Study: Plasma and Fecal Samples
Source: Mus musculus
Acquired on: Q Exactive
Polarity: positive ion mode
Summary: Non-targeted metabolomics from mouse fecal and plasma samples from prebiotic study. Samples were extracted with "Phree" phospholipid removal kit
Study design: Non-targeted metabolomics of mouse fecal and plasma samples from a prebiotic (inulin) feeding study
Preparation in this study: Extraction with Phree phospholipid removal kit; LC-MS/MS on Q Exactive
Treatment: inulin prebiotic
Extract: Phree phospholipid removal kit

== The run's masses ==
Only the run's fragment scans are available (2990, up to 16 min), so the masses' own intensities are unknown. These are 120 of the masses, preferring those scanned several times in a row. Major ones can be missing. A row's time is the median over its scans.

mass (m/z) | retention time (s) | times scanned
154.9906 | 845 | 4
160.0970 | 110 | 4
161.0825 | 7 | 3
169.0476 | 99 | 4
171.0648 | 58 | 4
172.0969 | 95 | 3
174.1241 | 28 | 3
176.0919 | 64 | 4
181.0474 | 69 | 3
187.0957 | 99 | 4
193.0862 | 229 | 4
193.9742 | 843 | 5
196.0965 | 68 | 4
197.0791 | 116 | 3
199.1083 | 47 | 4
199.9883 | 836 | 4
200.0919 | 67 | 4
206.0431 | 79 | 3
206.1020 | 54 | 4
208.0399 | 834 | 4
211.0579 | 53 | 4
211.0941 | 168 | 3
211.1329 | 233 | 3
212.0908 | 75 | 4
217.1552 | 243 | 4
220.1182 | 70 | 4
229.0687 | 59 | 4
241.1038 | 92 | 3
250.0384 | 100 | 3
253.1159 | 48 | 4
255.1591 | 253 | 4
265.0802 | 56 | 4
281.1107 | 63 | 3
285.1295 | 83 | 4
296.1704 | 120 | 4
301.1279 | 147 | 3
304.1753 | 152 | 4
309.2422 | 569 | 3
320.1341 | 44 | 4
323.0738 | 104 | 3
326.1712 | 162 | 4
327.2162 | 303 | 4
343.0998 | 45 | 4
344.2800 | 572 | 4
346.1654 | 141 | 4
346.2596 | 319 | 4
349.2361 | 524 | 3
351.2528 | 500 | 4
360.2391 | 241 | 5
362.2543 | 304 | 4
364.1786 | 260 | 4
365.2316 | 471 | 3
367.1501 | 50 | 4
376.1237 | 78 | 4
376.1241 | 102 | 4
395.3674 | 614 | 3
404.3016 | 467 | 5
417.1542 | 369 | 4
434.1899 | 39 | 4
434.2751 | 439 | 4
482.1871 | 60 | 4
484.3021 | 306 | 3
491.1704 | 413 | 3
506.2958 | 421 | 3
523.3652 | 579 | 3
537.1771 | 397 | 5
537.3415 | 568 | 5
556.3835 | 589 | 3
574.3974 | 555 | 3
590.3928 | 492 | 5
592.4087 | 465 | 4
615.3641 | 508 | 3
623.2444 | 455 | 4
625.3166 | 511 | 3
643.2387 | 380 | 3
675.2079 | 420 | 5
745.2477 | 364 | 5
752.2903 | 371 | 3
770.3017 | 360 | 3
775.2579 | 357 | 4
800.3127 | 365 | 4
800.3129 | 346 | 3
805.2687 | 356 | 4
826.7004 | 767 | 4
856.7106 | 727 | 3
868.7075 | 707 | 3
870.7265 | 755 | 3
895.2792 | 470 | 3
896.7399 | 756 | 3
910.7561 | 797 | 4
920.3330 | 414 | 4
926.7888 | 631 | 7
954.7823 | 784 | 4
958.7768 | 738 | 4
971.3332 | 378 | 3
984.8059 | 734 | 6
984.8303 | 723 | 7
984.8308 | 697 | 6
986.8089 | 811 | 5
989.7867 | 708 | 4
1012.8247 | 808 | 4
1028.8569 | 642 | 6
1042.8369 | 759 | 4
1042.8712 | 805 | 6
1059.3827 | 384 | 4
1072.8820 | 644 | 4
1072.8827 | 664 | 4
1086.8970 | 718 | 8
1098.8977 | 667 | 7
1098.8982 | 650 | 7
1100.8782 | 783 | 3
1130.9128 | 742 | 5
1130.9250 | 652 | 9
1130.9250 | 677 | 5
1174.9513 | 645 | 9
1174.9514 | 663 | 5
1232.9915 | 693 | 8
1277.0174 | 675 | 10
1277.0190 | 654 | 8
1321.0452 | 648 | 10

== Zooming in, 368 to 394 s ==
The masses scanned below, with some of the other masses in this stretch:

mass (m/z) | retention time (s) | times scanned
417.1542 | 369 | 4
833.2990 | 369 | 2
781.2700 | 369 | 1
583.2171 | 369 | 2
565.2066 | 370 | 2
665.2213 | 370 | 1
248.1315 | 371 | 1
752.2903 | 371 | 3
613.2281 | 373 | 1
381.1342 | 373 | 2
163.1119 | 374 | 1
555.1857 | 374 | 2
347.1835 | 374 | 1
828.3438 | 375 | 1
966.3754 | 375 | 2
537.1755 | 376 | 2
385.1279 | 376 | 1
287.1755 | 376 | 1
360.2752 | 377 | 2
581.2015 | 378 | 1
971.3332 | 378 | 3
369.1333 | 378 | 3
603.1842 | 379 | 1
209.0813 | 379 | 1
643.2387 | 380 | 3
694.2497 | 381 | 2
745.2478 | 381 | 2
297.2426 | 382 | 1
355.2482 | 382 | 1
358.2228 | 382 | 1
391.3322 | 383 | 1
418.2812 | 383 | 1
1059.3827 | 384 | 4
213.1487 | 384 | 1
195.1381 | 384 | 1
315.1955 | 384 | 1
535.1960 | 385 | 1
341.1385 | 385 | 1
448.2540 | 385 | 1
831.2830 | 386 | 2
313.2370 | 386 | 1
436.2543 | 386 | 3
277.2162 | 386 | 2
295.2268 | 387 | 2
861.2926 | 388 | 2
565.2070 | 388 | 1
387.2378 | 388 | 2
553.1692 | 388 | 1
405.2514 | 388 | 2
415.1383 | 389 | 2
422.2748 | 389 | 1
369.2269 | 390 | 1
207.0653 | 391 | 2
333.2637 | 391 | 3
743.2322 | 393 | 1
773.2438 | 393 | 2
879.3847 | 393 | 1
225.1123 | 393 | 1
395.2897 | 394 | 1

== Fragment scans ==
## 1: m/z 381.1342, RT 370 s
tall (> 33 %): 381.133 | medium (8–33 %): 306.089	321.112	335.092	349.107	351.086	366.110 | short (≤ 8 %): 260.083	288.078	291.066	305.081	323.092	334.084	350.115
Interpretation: Composition C22H21O6+; not identified further.
Peaks:
381.133 = C22H21O6+ (precursor)
366.110 = C21H18O6+•
351.086 = C20H15O6+ (C2H6 lost)
350.115 = C21H18O5+•
349.107 = C21H17O5+ (CH4O lost)
335.092 = C20H15O5+ (C2H6O lost)
334.084 = C20H14O5+•
323.092 = C19H15O5+ (C3H6O lost)
321.112 = C20H17O4+ (C2H4O2 lost)
306.089 = C19H14O4+•
305.081 = C19H13O4+ (C3H8O2 lost)
291.066 = C18H11O4+ (C4H10O2 lost)
288.078 = C19H12O3+•
260.083 = C18H12O2+•

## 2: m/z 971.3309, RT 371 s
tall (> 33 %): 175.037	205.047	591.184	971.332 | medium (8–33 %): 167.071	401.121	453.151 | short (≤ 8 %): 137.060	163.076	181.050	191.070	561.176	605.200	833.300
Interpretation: Ion C49H56NaO19+, likely [M+Na]+ of C49H56O19; structure open. Likely class: Furanoid lignans.
Possible structures for C49H56O19 [M+Na]+ (probability):
COc1cc(C(O)C(CO)Oc2ccc(C(O)C(CO)Oc3c(OC)cc(C4OCC(C(O)c5cc(OC)c(O)c(OC)c5)C4COC(=O)c4ccc(O)cc4)cc3OC)cc2OC)ccc1O (in silico), p=17%
not listed, p=83%
Peaks:
971.332 = C49H56NaO19+ (precursor)
833.300 = C42H50NaO16+
605.200 = C31H34NaO11+
591.184 = C30H32NaO11+
453.151 = C23H26NaO8+
401.121 = C19H22NaO8+
205.047 = C9H10NaO4+
191.070 = C11H11O3+
181.050 = C9H9O4+
175.037 = C8H8NaO3+
167.071 = C9H11O3+
163.076 = C10H11O2+
137.060 = C8H9O2+

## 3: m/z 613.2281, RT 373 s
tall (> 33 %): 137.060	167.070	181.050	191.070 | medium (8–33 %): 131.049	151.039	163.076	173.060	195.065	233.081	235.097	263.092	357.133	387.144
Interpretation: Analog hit: HDPP-syringaresinol | COc1cc(C(=O)C(CO)Oc2c(OC)cc(C3OCC4C(c5cc(OC)c(O)c(OC)c5)OCC34)cc2OC)cc(OC)c1O | [M+H]+ | delta -30.0106 | -CH2O. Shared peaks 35, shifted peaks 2. Ion C32H37O12+, neutral C32H36O12. The scaffold is a hypothesis.
Peaks:
387.144 = C21H23O7+
357.133 = C20H21O6+
263.092 = C14H15O5+
235.097 = C13H15O4+
233.081 = C13H13O4+
195.065 = C10H11O4+
191.070 = C11H11O3+
181.050 = C9H9O4+
173.060 = C11H9O2+
167.070 = C9H11O3+
163.076 = C10H11O2+
151.039 = C8H7O3+
137.060 = C8H9O2+
131.049 = C9H7O+

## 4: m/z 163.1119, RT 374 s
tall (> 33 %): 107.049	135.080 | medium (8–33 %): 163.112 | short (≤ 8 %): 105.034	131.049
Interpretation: Composition C11H15O+; not identified further.
Possible structures for C11H16O2 [M+H-H2O]+ (probability):
1-(4-ethoxyphenyl)propan-1-ol, CCOc1ccc(C(O)CC)cc1, p=18%
not listed, p=82%
Peaks:
163.112 = C11H15O+ (precursor)
135.080 = C9H11O+ (C2H4 lost)
107.049 = C7H7O+ (C4H8 lost)

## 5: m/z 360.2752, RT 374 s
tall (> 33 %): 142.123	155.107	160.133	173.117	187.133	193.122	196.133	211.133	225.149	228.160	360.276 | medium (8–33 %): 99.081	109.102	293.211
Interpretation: Ion C19H38NO5+, likely [M+H]+ of C19H37NO5; structure open.
Peaks:
360.276 = C19H38NO5+ (precursor)
293.211 = C18H29O3+
228.160 = C12H22NO3+
196.133 = C11H18NO2+
193.122 = C12H17O2+
187.133 = C10H19O3+
173.117 = C9H17O3+
160.133 = C8H18NO2+
155.107 = C9H15O2+
142.123 = C8H16NO+
109.102 = C8H13+
99.081 = C6H11O+

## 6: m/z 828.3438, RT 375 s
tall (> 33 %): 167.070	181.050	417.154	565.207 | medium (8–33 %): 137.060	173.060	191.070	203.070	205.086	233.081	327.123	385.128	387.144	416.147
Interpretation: Ion C42H54NO16+, likely [M+NH4]+ of C42H50O16; structure open.
Possible structures for C42H50O16 [M+NH4]+ (probability):
COc1cc(C(O)C(CO)Oc2ccc(C(O)C(CO)Oc3c(OC)cc(C4OCC5C(c6cc(OC)c(O)c(OC)c6)OCC45)cc3OC)cc2OC)ccc1O, p=20%
COc1cc(C(O)C(CO)Oc2c(OC)cc(C3OCC4C(c5cc(OC)c(OC(CO)C(O)c6ccc(O)c(OC)c6)c(OC)c5)OCC34)cc2OC)ccc1O, p=7%
Phyllostadimer A, COc1cc(C(O)C2COC(c3cc(OC)c(O)c(OC)c3)C(C3COC(C(O)c4ccc(O)c(OC)c4)COC3c3cc(OC)c(O)c(OC)c3)CO2)ccc1O, p=3%
not listed, p=70%
Peaks:
565.207 = C31H33O10+
417.154 = C22H25O8+
416.147 = C22H24O8+•
387.144 = C21H23O7+
385.128 = C21H21O7+
327.123 = C19H19O5+
233.081 = C13H13O4+
205.086 = C12H13O3+
203.070 = C12H11O3+
191.070 = C11H11O3+
181.050 = C9H9O4+
173.060 = C11H9O2+
167.070 = C9H11O3+
137.060 = C8H9O2+

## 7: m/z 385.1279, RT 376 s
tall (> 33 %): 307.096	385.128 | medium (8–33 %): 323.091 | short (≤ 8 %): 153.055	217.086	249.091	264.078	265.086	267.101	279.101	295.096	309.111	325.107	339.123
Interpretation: Composition C21H21O7+; not identified further.
Peaks:
385.128 = C21H21O7+ (precursor)
339.123 = C20H19O5+ (CH2O2 lost)
325.107 = C19H17O5+ (C2H4O2 lost)
323.091 = C19H15O5+ (C2H6O2 lost)
307.096 = C19H15O4+ (C2H6O3 lost)
295.096 = C18H15O4+ (C3H6O3 lost)
279.101 = C18H15O3+
267.101 = C17H15O3+
265.086 = C17H13O3+
249.091 = C17H13O2+
217.086 = C13H13O3+
153.055 = C8H9O3+

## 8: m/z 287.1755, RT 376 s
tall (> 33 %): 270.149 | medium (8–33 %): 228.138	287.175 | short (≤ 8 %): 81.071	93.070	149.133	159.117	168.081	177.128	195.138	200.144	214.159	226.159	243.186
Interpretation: Ion C17H23N2O2+, likely [M+H]+ of C17H22N2O2; structure open.
Peaks:
287.175 = C17H23N2O2+ (precursor)
270.149 = C17H20NO2+ (NH3 lost)
243.186 = C16H23N2+ (CO2 lost)
228.138 = C15H18NO+ (C2H5NO lost)
226.159 = C16H20N+ (CH3NO2 lost)
214.159 = C15H20N+ (C2H3NO2 lost)
200.144 = C14H18N+ (C3H5NO2 lost)
159.117 = C12H15+
81.071 = C6H9+

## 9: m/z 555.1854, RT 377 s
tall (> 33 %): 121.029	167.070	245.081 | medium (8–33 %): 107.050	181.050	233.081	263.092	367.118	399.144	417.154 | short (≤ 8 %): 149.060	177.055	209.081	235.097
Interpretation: Ion C29H31O11+, likely [M+H]+ of C29H30O11; structure open.
Peaks:
417.154 = C22H25O8+
399.144 = C22H23O7+
367.118 = C21H19O6+
263.092 = C14H15O5+
245.081 = C14H13O4+
235.097 = C13H15O4+
233.081 = C13H13O4+
209.081 = C11H13O4+
181.050 = C9H9O4+
177.055 = C10H9O3+
167.070 = C9H11O3+
149.060 = C9H9O2+
121.029 = C7H5O2+
107.050 = C7H7O+

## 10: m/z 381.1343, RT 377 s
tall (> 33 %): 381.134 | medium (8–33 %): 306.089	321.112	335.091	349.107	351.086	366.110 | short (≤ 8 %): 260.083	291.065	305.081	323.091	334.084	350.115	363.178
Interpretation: Composition C22H21O6+; not identified further.
Peaks:
381.134 = C22H21O6+ (precursor)
366.110 = C21H18O6+•
351.086 = C20H15O6+ (C2H6 lost)
350.115 = C21H18O5+•
349.107 = C21H17O5+ (CH4O lost)
335.091 = C20H15O5+ (C2H6O lost)
334.084 = C20H14O5+•
323.091 = C19H15O5+ (C3H6O lost)
321.112 = C20H17O4+ (C2H4O2 lost)
306.089 = C19H14O4+•
305.081 = C19H13O4+ (C3H8O2 lost)
260.083 = C18H12O2+•

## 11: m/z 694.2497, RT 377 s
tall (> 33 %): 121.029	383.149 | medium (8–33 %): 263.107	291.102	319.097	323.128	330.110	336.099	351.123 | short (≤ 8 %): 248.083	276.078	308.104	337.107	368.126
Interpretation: Ion C36H40NO13+, likely [M+NH4]+ of C36H36O13; structure open.
Peaks:
383.149 = C22H23O6+
351.123 = C21H19O5+
337.107 = C20H17O5+
336.099 = C20H16O5+•
323.128 = C20H19O4+
319.097 = C20H15O4+
291.102 = C19H15O3+
263.107 = C18H15O2+
121.029 = C7H5O2+

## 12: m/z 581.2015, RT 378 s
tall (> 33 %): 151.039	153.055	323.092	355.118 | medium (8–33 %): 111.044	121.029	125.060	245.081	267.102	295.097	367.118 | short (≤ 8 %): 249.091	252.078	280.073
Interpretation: Ion formula probably C31H33O11+.
Peaks:
367.118 = C21H19O6+
355.118 = C20H19O6+
323.092 = C19H15O5+
295.097 = C18H15O4+
267.102 = C17H15O3+
249.091 = C17H13O2+
245.081 = C14H13O4+
153.055 = C8H9O3+
151.039 = C8H7O3+
125.060 = C7H9O2+
121.029 = C7H5O2+
111.044 = C6H7O2+

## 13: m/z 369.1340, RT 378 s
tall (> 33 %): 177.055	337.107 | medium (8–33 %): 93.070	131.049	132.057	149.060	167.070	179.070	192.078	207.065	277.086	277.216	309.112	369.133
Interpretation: Composition C21H21O6+; not identified further.
Peaks:
369.133 = C21H21O6+ (precursor)
337.107 = C20H17O5+ (CH4O lost)
309.112 = C19H17O4+ (C2H4O2 lost)
277.086 = C18H13O3+ (C3H8O3 lost)
207.065 = C11H11O4+
192.078 = C11H12O3+•
179.070 = C10H11O3+
177.055 = C10H9O3+
167.070 = C9H11O3+
149.060 = C9H9O2+
132.057 = C9H8O+•
131.049 = C9H7O+
93.070 = C7H9+

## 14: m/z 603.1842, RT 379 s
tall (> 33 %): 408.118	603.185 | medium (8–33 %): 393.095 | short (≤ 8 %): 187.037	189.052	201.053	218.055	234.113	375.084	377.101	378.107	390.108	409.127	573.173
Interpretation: Ion C31H32NaO11+, likely [M+Na]+ of C31H32O11; structure open. Likely class: 2-arylbenzofuran flavonoids.
Possible structures for C31H32O11 [M+Na]+ (probability):
COc1cc(C(=O)C(CO)Oc2c(OC)cc(C3Oc4c(OC)cc(C=CC=O)cc4C3CO)cc2OC)ccc1O (in silico), p=16%
not listed, p=84%
Peaks:
603.185 = C31H32NaO11+ (precursor)
573.173 = C30H30NaO10+ (CH2O lost)
409.127 = C21H22NaO7+
408.118 = C21H21NaO7+•
393.095 = C20H18NaO7+
378.107 = C20H19NaO6+•
377.101 = C20H18NaO6+
375.084 = C20H16NaO6+
201.053 = C10H10NaO3+
189.052 = C9H10NaO3+
187.037 = C9H8NaO3+

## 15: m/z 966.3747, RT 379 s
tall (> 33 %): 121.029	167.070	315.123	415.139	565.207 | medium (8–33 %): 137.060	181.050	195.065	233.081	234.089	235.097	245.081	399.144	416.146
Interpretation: Elutes with scan 2, and together they fit one molecule, C49H56O19, as [M+Na]+ there and [M+NH4]+ here. That would make the ion C49H60NO19+.
Peaks:
565.207 = C31H33O10+
416.146 = C22H24O8+•
415.139 = C22H23O8+
399.144 = C22H23O7+
315.123 = C18H19O5+
245.081 = C14H13O4+
235.097 = C13H15O4+
234.089 = C13H14O4+•
233.081 = C13H13O4+
195.065 = C10H11O4+
181.050 = C9H9O4+
167.070 = C9H11O3+
137.060 = C8H9O2+
121.029 = C7H5O2+

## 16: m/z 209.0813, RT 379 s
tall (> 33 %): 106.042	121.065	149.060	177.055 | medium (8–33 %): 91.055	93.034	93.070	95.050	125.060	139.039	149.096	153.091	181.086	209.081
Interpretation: Composition C11H13O4+; not identified further.
Peaks:
209.081 = C11H13O4+ (precursor)
181.086 = C10H13O3+ (CO lost)
177.055 = C10H9O3+ (CH4O lost)
153.091 = C9H13O2+ (C2O2 lost)
149.060 = C9H9O2+ (C2H4O2 lost)
139.039 = C7H7O3+ (C4H6O lost)
125.060 = C7H9O2+ (C4H4O2 lost)
121.065 = C8H9O+ (C3H4O3 lost)
106.042 = C7H6O+•
95.050 = C6H7O+
93.070 = C7H9+
93.034 = C6H5O+
91.055 = C7H7+

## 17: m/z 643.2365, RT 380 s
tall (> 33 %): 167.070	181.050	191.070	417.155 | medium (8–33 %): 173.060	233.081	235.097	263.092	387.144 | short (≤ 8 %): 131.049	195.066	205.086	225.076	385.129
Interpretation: Ion C33H39O13+, likely [M+H]+ of C33H38O13; structure open. Likely class: Furanoid lignans.
Peaks:
417.155 = C22H25O8+
387.144 = C21H23O7+
385.129 = C21H21O7+
263.092 = C14H15O5+
235.097 = C13H15O4+
233.081 = C13H13O4+
225.076 = C11H13O5+
205.086 = C12H13O3+
195.066 = C10H11O4+
191.070 = C11H11O3+
181.050 = C9H9O4+
173.060 = C11H9O2+
167.070 = C9H11O3+
131.049 = C9H7O+

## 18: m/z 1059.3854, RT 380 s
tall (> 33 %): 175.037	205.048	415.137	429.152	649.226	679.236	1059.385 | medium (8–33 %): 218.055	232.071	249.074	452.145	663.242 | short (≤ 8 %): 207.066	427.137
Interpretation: Ion formula probably C53H64NaO21+.
Possible structures for C53H64O21 [M+Na]+ (probability):
COc1cc(C(O)C(CO)Oc2ccc(C(O)C(CO)Oc3c(OC)cc(C4OCC5C(c6cc(OC)c(OC(CO)C(O)c7cc(OC)c(O)c(OC)c7)c(OC)c6)OCC45)cc3OC)cc2OC)ccc1O (in silico), p=6%
COc1cc(C(O)C(CO)Oc2c(OC)cc(C(O)C(CO)Oc3c(OC)cc(C4OCC5C(c6cc(OC)c(OC(CO)C(O)c7ccc(O)c(OC)c7)c(OC)c6)OCC45)cc3OC)cc2OC)ccc1O (in silico), p=5%
not listed, p=89%
Peaks:
1059.385 = C53H64NaO21+ (precursor)
679.236 = C34H40NaO13+
663.242 = C34H40NaO12+
649.226 = C33H38NaO12+
429.152 = C21H26NaO8+
427.137 = C21H24NaO8+
415.137 = C20H24NaO8+
249.074 = C11H14NaO5+
232.071 = C11H13NaO4+•
218.055 = C10H11NaO4+•
207.066 = C11H11O4+
205.048 = C9H10NaO4+
175.037 = C8H8NaO3+

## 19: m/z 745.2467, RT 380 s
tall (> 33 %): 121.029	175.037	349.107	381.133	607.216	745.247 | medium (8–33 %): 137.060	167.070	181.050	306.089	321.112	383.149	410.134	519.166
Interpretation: Ranked ion formulas (unconfirmed): C33H46O17P+, score 0.32; C38H42NaO14+, score 0.14.

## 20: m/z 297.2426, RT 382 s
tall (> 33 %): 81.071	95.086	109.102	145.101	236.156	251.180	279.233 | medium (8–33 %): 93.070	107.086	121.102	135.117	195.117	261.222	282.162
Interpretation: Composition C18H33O3+; not identified further.
Peaks:
279.233 = C18H31O2+ (H2O lost)
261.222 = C18H29O+ (2 H2O lost)
145.101 = C11H13+
135.117 = C10H15+
121.102 = C9H13+
109.102 = C8H13+
107.086 = C8H11+
95.086 = C7H11+
93.070 = C7H9+
81.071 = C6H9+

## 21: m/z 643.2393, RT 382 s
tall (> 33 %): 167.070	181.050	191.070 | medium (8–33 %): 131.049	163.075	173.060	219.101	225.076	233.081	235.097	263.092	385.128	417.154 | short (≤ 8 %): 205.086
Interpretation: Level 2: HDPP-syringaresinol | C33H38O13 | [M+H]+ | COc1cc(C(=O)C(CO)Oc2c(OC)cc(C3OCC4C(c5cc(OC)c(O)c(OC)c5)OCC34)cc2OC)cc(OC)c1O.
Peaks:
417.154 = C22H25O8+
385.128 = C21H21O7+
263.092 = C14H15O5+
235.097 = C13H15O4+
233.081 = C13H13O4+
225.076 = C11H13O5+ (*C(CO)C(=O)c1cc(OC)c(O)c(OC)c1)
219.101 = C13H15O3+
205.086 = C12H13O3+
191.070 = C11H11O3+
181.050 = C9H9O4+ (*C(=O)c1cc(OC)c(O)c(OC)c1)
173.060 = C11H9O2+
167.070 = C9H11O3+
163.075 = C10H11O2+
131.049 = C9H7O+

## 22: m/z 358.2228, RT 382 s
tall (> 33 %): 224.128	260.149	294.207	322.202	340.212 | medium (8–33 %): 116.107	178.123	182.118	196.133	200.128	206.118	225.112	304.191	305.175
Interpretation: Composition C18H32NO6+; not identified further.
Peaks:
340.212 = C18H30NO5+ (H2O lost)
322.202 = C18H28NO4+ (2 H2O lost)
305.175 = C18H25O4+ (2 H2O + NH3 lost)
304.191 = C18H26NO3+ (3 H2O lost)
294.207 = C17H28NO3+ (CH2O2 + H2O lost)
260.149 = C12H22NO5+ (C6H10O lost)
225.112 = C12H17O4+
224.128 = C12H18NO3+
200.128 = C10H18NO3+
196.133 = C11H18NO2+
182.118 = C10H16NO2+
178.123 = C11H16NO+
116.107 = C6H14NO+

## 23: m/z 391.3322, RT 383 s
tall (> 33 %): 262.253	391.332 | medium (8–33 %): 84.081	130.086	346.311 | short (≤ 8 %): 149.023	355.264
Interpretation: Formula C24H42N2O2 ([M+H]+), rings plus double bonds: 5. No structure assigned.
Peaks:
391.332 = C24H43N2O2+ (precursor)
346.311 = C23H40NO+ (CH3NO lost)
262.253 = C18H32N+
130.086 = C6H12NO2+
84.081 = C5H10N+

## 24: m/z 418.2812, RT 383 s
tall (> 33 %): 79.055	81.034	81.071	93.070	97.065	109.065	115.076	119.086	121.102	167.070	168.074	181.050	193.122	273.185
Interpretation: Ion C21H40NO7+, likely [M+NH4]+ of C21H36O7; structure open.
Peaks:
273.185 = C18H25O2+
193.122 = C12H17O2+
181.050 = C9H9O4+
167.070 = C9H11O3+
121.102 = C9H13+
119.086 = C9H11+
115.076 = C6H11O2+
109.065 = C7H9O+
97.065 = C6H9O+
93.070 = C7H9+
81.071 = C6H9+
81.034 = C5H5O+
79.055 = C6H7+

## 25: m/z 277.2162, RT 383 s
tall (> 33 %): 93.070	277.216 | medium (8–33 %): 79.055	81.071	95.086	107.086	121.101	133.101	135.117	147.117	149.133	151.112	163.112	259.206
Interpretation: Composition C18H29O2+; not identified further.
Peaks:
277.216 = C18H29O2+ (precursor)
259.206 = C18H27O+ (H2O lost)
163.112 = C11H15O+
151.112 = C10H15O+
149.133 = C11H17+
147.117 = C11H15+
135.117 = C10H15+
133.101 = C10H13+
121.101 = C9H13+
107.086 = C8H11+
95.086 = C7H11+
93.070 = C7H9+
81.071 = C6H9+
79.055 = C6H7+

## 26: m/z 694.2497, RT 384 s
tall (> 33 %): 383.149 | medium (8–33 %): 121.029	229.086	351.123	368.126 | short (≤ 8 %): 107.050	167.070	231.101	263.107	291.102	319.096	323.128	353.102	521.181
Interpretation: Ion C36H40NO13+, likely [M+NH4]+ of C36H36O13; structure open.
Peaks:
521.181 = C29H29O9+
383.149 = C22H23O6+
368.126 = C21H20O6+•
351.123 = C21H19O5+
323.128 = C20H19O4+
319.096 = C20H15O4+
291.102 = C19H15O3+
231.101 = C14H15O3+
229.086 = C14H13O3+
167.070 = C9H11O3+
121.029 = C7H5O2+

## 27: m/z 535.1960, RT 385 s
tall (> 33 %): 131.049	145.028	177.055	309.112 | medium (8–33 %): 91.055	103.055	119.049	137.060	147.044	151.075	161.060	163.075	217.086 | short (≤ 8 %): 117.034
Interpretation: Ion C30H31O9+, likely [M+H]+ of C30H30O9; structure open.
Possible structures for C30H30O9 [M+H]+ (probability):
COC(=O)C=Cc1ccc(OC(CO)C(Oc2ccc(C=CC(=O)OC)cc2)c2ccc(O)c(OC)c2)cc1, p=16%
not listed, p=84%
Peaks:
309.112 = C19H17O4+
217.086 = C13H13O3+
177.055 = C10H9O3+
163.075 = C10H11O2+
161.060 = C10H9O2+
151.075 = C9H11O2+
147.044 = C9H7O2+
145.028 = C9H5O2+
137.060 = C8H9O2+
131.049 = C9H7O+
119.049 = C8H7O+
117.034 = C8H5O+
103.055 = C8H7+
91.055 = C7H7+

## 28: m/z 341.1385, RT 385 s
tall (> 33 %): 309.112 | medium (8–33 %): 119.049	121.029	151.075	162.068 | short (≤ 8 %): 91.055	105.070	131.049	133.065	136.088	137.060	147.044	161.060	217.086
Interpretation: Composition C20H21O5+; not identified further.
Peaks:
309.112 = C19H17O4+ (CH4O lost)
217.086 = C13H13O3+
161.060 = C10H9O2+
151.075 = C9H11O2+
147.044 = C9H7O2+
137.060 = C8H9O2+
131.049 = C9H7O+
121.029 = C7H5O2+
119.049 = C8H7O+
105.070 = C8H9+
91.055 = C7H7+

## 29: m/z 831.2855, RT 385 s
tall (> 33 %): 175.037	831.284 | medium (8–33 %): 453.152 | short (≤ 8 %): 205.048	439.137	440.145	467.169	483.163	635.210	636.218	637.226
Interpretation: Ion C42H48NaO16+, likely [M+Na]+ of C42H48O16; structure open.
Possible structures for C42H48O16 [M+Na]+ (probability):
COc1cc(C(=O)C(CO)Oc2c(OC)cc(C3OCC4C(c5cc(OC)c(OC(CO)C(O)c6ccc(O)c(OC)c6)c(OC)c5)OCC34)cc2OC)ccc1O (in silico), p=7%
COc1cc(C(=O)C(CO)Oc2ccc(C(O)C(CO)Oc3c(OC)cc(C4OCC5C(c6cc(OC)c(O)c(OC)c6)OCC45)cc3OC)cc2OC)ccc1O (in silico), p=3%
COc1cc(C(=O)C(CO)Oc2c(OC)cc(C3OCC4C(c5cc(OC)c(OC(CO)C(O)c6cccc(O)c6OC)c(OC)c5)OCC34)cc2OC)ccc1O (in silico), p=3%
not listed, p=87%
Peaks:
831.284 = C42H48NaO16+ (precursor)
453.152 = C23H26NaO8+
439.137 = C22H24NaO8+
175.037 = C8H8NaO3+

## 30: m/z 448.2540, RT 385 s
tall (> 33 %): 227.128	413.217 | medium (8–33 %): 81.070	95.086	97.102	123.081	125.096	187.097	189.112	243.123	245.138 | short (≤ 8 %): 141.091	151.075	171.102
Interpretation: Ion formula probably C21H38NO9+.
Peaks:
413.217 = C21H33O8+ (H2O + NH3 lost)
245.138 = C12H21O5+
243.123 = C12H19O5+
227.128 = C12H19O4+
189.112 = C9H17O4+
187.097 = C9H15O4+
171.102 = C9H15O3+
151.075 = C9H11O2+
141.091 = C8H13O2+
125.096 = C8H13O+
123.081 = C8H11O+
97.102 = C7H13+
95.086 = C7H11+
81.070 = C6H9+

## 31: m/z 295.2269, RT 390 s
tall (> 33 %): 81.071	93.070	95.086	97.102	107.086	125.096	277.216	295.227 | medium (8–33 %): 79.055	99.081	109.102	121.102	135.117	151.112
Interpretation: Composition C18H31O3+; not identified further.
Peaks:
295.227 = C18H31O3+ (precursor)
277.216 = C18H29O2+ (H2O lost)
151.112 = C10H15O+
135.117 = C10H15+
125.096 = C8H13O+
121.102 = C9H13+
109.102 = C8H13+
107.086 = C8H11+
99.081 = C6H11O+
97.102 = C7H13+
95.086 = C7H11+
93.070 = C7H9+
81.071 = C6H9+
79.055 = C6H7+

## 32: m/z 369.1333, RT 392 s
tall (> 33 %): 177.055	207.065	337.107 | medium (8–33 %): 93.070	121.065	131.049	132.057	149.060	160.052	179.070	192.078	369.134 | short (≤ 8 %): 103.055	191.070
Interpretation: Composition C21H21O6+; not identified further.
Peaks:
369.134 = C21H21O6+ (precursor)
337.107 = C20H17O5+ (CH4O lost)
207.065 = C11H11O4+
192.078 = C11H12O3+•
191.070 = C11H11O3+
179.070 = C10H11O3+
177.055 = C10H9O3+
149.060 = C9H9O2+
132.057 = C9H8O+•
131.049 = C9H7O+
121.065 = C8H9O+
103.055 = C8H7+
93.070 = C7H9+

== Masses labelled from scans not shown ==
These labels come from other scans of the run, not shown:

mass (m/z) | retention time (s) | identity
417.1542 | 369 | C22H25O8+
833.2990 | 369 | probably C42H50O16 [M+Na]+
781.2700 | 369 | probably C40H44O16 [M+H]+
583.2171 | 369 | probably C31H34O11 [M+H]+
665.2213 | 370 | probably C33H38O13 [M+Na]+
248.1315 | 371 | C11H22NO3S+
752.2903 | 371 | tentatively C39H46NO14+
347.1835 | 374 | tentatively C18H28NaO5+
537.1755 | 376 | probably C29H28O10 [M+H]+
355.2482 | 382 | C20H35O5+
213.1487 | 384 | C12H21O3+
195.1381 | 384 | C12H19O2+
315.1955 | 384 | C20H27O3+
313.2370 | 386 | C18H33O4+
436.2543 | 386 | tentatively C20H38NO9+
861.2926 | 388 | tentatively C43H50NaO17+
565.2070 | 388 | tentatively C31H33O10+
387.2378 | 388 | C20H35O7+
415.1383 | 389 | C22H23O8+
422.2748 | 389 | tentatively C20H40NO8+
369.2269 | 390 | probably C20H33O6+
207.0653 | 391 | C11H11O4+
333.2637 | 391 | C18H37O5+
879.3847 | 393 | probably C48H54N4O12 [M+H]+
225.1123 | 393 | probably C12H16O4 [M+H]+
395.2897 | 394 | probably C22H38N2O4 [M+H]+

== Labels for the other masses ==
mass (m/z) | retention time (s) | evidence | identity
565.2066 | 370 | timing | probably [M+H-H2O]+ of the molecule that gives 583.2171 (C31H34O11)
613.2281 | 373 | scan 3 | probably C32H36O12 [M+H]+
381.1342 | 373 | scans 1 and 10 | C22H21O6+
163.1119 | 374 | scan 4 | C11H15O+
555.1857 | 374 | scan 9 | probably C29H30O11 [M+H]+
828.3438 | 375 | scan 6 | probably C42H50O16 [M+NH4]+
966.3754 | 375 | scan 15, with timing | probably [M+NH4]+ of the molecule that gives 971.3332 (C49H56O19)
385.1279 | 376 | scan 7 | C21H21O7+
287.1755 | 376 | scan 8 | probably C17H22N2O2 [M+H]+
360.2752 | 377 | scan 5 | probably C19H37NO5 [M+H]+
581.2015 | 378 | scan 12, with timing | probably [M+H]+ of the molecule that gives 603.1842 (C31H32O11)
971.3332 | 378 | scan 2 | probably C49H56O19 [M+Na]+
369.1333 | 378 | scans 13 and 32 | C21H21O6+
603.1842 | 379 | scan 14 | probably C31H32O11 [M+Na]+
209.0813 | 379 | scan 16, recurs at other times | C11H13O4+ (perhaps background, or a peak's tail)
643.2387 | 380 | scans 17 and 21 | putatively HDPP-syringaresinol, C33H38O13 [M+H]+
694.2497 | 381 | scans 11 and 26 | probably C36H36O13 [M+NH4]+
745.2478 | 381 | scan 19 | unknown
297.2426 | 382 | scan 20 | C18H33O3+
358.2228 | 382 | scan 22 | C18H32NO6+
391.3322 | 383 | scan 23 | probably C24H42N2O2 [M+H]+
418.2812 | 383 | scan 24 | probably C21H36O7 [M+NH4]+
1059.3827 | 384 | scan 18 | tentatively C53H64NaO21+
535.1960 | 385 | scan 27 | probably C30H30O9 [M+H]+
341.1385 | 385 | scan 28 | C20H21O5+
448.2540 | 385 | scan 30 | tentatively C21H38NO9+
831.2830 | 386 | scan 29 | probably C42H48O16 [M+Na]+
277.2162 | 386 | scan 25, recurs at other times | C18H29O2+ (perhaps background, or a peak's tail)
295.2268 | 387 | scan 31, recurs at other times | C18H31O3+ (perhaps background, or a peak's tail)
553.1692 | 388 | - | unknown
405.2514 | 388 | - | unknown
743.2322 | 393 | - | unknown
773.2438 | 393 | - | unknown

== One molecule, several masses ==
- At 369 s, 2 masses probably come from one molecule, C31H34O11: 583.2171 [M+H]+ and 565.2066 [M+H-H2O]+.
- At 378 s, 2 masses probably come from one molecule, C49H56O19: 971.3332 [M+Na]+ and 966.3754 [M+NH4]+.
- At 379 s, 2 masses probably come from one molecule, C31H32O11: 603.1842 [M+Na]+ and 581.2015 [M+H]+.